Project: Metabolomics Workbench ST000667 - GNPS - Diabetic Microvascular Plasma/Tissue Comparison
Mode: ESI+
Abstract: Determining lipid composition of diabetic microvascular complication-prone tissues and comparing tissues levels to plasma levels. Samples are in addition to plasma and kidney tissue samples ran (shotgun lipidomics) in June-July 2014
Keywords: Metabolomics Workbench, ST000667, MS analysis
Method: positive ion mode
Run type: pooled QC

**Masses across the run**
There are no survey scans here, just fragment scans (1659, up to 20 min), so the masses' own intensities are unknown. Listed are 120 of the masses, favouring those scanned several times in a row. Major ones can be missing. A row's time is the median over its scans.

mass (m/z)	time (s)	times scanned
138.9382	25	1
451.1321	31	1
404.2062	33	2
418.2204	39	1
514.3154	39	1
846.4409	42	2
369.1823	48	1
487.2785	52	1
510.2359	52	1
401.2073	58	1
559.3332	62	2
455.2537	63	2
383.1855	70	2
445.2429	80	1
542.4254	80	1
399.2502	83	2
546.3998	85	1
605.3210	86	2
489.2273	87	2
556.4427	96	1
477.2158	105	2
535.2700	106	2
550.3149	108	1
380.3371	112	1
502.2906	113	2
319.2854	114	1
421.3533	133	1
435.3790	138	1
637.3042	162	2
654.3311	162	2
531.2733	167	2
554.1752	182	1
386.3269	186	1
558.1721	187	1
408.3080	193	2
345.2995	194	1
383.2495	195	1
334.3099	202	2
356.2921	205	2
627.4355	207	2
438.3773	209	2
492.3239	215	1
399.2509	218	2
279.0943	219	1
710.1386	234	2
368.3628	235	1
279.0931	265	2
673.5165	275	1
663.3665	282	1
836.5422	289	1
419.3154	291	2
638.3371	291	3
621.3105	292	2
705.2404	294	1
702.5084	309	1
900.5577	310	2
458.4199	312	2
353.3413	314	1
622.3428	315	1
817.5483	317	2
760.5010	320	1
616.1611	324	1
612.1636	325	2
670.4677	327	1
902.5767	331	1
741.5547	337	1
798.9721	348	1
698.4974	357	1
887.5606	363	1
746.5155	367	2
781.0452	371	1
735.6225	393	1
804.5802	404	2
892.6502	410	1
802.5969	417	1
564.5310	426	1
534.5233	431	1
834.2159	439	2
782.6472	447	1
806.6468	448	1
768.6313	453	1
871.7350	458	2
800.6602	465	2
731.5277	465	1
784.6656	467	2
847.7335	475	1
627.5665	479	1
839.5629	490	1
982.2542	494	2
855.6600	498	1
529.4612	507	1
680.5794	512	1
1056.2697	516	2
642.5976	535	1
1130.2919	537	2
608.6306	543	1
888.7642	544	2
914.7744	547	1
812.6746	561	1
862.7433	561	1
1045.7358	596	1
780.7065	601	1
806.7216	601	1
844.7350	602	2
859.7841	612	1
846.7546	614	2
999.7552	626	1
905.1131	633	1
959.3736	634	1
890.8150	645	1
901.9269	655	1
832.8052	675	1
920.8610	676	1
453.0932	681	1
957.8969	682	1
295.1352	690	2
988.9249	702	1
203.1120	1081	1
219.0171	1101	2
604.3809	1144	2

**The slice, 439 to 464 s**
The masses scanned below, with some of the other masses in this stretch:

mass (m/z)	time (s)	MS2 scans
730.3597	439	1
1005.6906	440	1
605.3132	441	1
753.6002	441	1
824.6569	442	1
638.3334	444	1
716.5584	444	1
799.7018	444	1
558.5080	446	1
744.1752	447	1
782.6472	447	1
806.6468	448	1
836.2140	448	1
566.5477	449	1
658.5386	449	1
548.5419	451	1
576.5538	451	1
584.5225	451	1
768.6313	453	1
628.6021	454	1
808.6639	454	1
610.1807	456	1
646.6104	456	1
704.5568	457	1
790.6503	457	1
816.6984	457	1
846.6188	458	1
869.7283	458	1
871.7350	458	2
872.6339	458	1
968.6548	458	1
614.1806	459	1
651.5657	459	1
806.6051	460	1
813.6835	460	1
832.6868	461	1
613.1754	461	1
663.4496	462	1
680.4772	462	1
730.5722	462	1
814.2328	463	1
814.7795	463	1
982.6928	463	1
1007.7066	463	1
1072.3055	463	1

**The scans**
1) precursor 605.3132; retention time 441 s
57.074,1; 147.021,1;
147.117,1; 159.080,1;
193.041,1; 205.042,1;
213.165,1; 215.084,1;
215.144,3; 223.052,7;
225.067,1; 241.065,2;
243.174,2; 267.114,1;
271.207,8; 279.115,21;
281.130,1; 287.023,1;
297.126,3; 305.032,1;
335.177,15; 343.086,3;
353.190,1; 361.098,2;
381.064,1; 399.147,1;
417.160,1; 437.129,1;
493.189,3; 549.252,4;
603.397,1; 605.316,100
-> [M+H]+ of C33H50O6P2. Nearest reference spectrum Bis (2,4-di-tert-butylphenyl) pentaerythritol diphosphite, CC(C)(C)c1ccc(OP2OCC3(CO2)COP(Oc2ccc(C(C)(C)C)cc2C(C)(C)C)OC3)c(C(C)(C)C)c1; the fit is partial, so an isomer is as likely.
Fragment ions: 605.316 C33H51O6P2+ (precursor); 279.115 C15H20O3P+; 271.207 C19H27O+; 243.174 C17H23O+; 223.052 C11H12O3P+; 215.144 C15H19O+; 213.165 C16H21+; 159.080 C11H11O+

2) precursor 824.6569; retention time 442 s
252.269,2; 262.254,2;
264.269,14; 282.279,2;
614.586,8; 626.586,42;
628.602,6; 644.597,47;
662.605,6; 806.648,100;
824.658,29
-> C48H90NO9+; most likely C48H89NO9 as [M+H]+. No structure assigned. Class: Sphingolipids.
Fragment ions: 824.658 C48H90NO9+ (precursor); 806.648 C48H88NO8+ (H2O lost); 662.605 C42H80NO4+; 626.586 C42H76NO2+; 614.586 C41H76NO2+; 264.269 C18H34N+

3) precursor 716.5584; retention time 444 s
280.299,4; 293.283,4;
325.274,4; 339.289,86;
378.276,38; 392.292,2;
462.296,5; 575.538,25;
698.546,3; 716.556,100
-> C40H79NO7P+; most likely C40H78NO7P as [M+H]+. No structure assigned. Class: Glycerophospholipids.
Fragment ions: 716.556 C40H79NO7P+ (precursor); 575.538 C38H71O3+; 378.276 C19H41NO4P+; 339.289 C21H39O3+; 325.274 C20H37O3+; 293.283 C20H37O+; 280.299 C19H38N+

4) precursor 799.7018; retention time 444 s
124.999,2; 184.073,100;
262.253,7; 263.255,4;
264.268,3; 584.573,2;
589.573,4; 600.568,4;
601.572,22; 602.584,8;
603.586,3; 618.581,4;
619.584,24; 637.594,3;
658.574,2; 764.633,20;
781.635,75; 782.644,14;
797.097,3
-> A weak lead: SM 42:0;O2, C47H97N2O6P, [M+H-H2O]+.
Fragment ions: 601.572 C37H78O3P+; 262.253 C18H32N+; 184.073 C5H15NO4P+

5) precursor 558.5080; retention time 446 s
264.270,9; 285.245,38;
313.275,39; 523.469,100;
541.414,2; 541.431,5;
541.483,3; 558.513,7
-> Level 3: DG 14:0_16:0 | C33H64O5 | [M+NH4]+.
Fragment ions: 558.513 C33H68NO5+ (precursor); 313.275 C19H37O3+; 285.245 C17H33O3+; 264.270 C18H34N+

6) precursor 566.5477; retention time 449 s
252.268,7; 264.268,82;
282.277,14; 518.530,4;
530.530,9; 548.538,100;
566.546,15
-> ceramide; Cer 18:1;O2/18:0; C36H71NO3; [M+H]+.
Fragment ions: 566.546 C36H72NO3+ (precursor); 530.530 C36H68NO+ (2 H2O lost); 518.530 C35H68NO+ (CH4O2 lost); 264.268 C18H34N+; 252.268 C17H34N+

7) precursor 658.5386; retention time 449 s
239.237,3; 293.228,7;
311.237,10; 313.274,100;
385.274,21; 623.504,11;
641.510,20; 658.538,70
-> The fragments point to diacylglycerol: DG 16:0_22:6, C41H68O5, [M+NH4]+.
Fragment ions: 658.538 C41H72NO5+ (precursor); 623.504 C41H67O4+ (H2O + NH3 lost); 385.274 C25H37O3+; 313.274 C19H37O3+; 311.237 C22H31O+; 293.228 C22H29+

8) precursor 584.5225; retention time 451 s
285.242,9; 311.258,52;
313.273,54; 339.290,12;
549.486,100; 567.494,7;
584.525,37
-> Fragments are those of a diacylglycerol. Mass fits DG 16:0_16:1, C35H66O5, as [M+NH4]+.
Fragment ions: 584.525 C35H70NO5+ (precursor); 549.486 C35H65O4+ (H2O + NH3 lost); 339.290 C21H39O3+; 313.273 C19H37O3+; 311.258 C19H35O3+; 285.242 C17H33O3+

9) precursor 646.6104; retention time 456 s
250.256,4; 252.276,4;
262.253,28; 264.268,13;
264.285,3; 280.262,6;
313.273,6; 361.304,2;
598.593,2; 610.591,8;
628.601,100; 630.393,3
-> C42H80NO3+; most likely C42H79NO3 as [M+H]+. No structure assigned. Class: Sphingolipids.
Fragment ions: 628.601 C42H78NO2+ (H2O lost); 610.591 C42H76NO+ (2 H2O lost); 313.273 C19H37O3+; 264.268 C18H34N+; 262.253 C18H32N+

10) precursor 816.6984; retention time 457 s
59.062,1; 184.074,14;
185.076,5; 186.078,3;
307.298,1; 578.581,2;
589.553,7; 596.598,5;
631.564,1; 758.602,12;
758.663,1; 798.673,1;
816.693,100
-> Best ion formula, uncertain: C46H95N3O6P+. Another ion of the same compound would help confirm this.

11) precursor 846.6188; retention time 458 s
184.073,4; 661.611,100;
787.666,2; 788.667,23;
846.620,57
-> PS 40:1, C46H88NO10P, [M+H]+; phosphatidylserine by its class-specific fragments.
Fragment ions: 846.620 C46H89NO10P+ (precursor); 661.611 C43H81O4+

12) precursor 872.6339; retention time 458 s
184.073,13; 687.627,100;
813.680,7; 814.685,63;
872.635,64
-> Fragments are those of a phosphatidylserine. Mass fits PS 42:2, C48H90NO10P, as [M+H]+.
Fragment ions: 872.635 C48H91NO10P+ (precursor); 687.627 C45H83O4+

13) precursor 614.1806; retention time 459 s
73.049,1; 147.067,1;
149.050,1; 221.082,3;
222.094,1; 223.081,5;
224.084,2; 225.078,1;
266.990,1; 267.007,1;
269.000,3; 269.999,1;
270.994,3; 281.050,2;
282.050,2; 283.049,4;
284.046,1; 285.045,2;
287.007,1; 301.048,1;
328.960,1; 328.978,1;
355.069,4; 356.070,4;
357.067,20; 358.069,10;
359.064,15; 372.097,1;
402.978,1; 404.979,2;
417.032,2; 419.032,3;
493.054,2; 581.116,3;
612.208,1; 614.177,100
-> Tentative formulas, best first: C25H32N3O15+, score 0.11.

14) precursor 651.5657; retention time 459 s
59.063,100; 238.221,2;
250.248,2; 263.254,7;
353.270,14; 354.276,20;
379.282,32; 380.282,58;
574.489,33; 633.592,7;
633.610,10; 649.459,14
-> Composition C42H76NaO3+; not identified further. Another ion of the same compound would help confirm this.

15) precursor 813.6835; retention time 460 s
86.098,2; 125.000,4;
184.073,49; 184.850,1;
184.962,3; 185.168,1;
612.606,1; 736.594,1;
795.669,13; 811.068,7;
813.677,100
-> Level 3: SM 42:2;O2 | C47H93N2O6P | [M+H]+.
Fragment ions: 813.677 C47H94N2O6P+ (precursor); 184.073 C5H15NO4P+; 125.000 C2H6O4P+

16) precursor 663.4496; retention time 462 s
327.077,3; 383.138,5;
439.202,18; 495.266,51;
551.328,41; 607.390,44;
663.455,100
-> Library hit: Tris(2,4-di-tert-butylphenyl)phosphate; C42H63O4P; [M+H]+; CC(C)(C)c1ccc(OP(=O)(Oc2ccc(C(C)(C)C)cc2C(C)(C)C)Oc2ccc(C(C)(C)C)cc2C(C)(C)C)c(C(C)(C)C)c1. (Organic phosphoric acids and derivatives).
Fragment ions: 663.455 C42H64O4P+ (precursor); 607.390 C38H56O4P+ (C4H8 lost); 551.328 C34H48O4P+; 495.266 C30H40O4P+; 439.202 C26H32O4P+

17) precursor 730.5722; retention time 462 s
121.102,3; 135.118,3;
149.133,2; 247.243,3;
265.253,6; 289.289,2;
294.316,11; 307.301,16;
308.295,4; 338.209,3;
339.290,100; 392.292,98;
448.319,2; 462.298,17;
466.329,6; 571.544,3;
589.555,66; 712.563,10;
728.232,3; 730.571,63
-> C41H81NO7P+; most likely C41H80NO7P as [M+H]+. No structure assigned. Class: Glycerophospholipids.
Fragment ions: 730.571 C41H81NO7P+ (precursor); 712.563 C41H79NO6P+ (H2O lost); 589.555 C39H73O3+; 466.329 C23H49NO6P+; 462.298 C23H45NO6P+; 392.292 C20H43NO4P+; 339.290 C21H39O3+; 308.295 C20H38NO+; 307.301 C21H39O+; 294.316 C20H40N+; 265.253 C18H33O+

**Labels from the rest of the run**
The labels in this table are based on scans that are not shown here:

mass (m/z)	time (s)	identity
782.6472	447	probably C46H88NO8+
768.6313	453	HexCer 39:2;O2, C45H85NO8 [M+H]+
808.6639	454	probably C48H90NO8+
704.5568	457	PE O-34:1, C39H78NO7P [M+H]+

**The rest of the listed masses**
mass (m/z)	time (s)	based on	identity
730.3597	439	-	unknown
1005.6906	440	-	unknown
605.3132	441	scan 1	tentatively Bis (2,4-di-tert-butylphenyl) pentaerythritol diphosphite or an isomer, C33H50O6P2 [M+H]+, usually a lab contaminant
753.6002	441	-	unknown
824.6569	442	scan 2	probably C48H89NO9 [M+H]+
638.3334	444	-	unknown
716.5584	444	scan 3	probably C40H78NO7P [M+H]+
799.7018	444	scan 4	tentatively SM 42:0;O2, C47H97N2O6P [M+H-H2O]+
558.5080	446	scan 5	DG 14:0_16:0, C33H64O5 [M+NH4]+
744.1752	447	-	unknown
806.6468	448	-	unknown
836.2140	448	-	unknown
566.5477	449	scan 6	Cer 18:1;O2/18:0, C36H71NO3 [M+H]+
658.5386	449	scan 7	DG 16:0_22:6, C41H68O5 [M+NH4]+
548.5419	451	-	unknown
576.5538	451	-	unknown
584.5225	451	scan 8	DG 16:0_16:1, C35H66O5 [M+NH4]+
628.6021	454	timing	probably [M+H-H2O]+ of the molecule that gives 646.6104 (C42H79NO3)
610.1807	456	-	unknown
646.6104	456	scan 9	probably C42H79NO3 [M+H]+
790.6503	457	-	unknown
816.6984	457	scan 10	tentatively C46H95N3O6P+
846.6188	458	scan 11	PS 40:1, C46H88NO10P [M+H]+
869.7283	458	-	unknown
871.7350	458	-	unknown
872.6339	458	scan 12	PS 42:2, C48H90NO10P [M+H]+
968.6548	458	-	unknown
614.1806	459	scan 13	unknown
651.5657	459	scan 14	probably C42H76NaO3+
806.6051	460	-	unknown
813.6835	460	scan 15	SM 42:2;O2, C47H93N2O6P [M+H]+
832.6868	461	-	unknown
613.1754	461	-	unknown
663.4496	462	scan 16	putatively Tris(2,4-di-tert-butylphenyl)phosphate, C42H63O4P [M+H]+, usually a lab contaminant
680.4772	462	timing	probably [M+NH4]+ of the molecule that gives 663.4496 (putatively Tris(2,4-di-tert-butylphenyl)phosphate), usually a lab contaminant
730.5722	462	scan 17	probably C41H80NO7P [M+H]+
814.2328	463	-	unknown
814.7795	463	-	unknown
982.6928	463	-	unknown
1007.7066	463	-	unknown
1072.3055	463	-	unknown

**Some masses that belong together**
- At 456 s, 2 masses probably come from one molecule, C42H79NO3: 646.6104 [M+H]+ and 628.6021 [M+H-H2O]+.
- At 462 s, 2 masses probably come from one molecule, putatively Tris(2,4-di-tert-butylphenyl)phosphate (C42H63O4P), usually a lab contaminant: 663.4496 [M+H]+ and 680.4772 [M+NH4]+.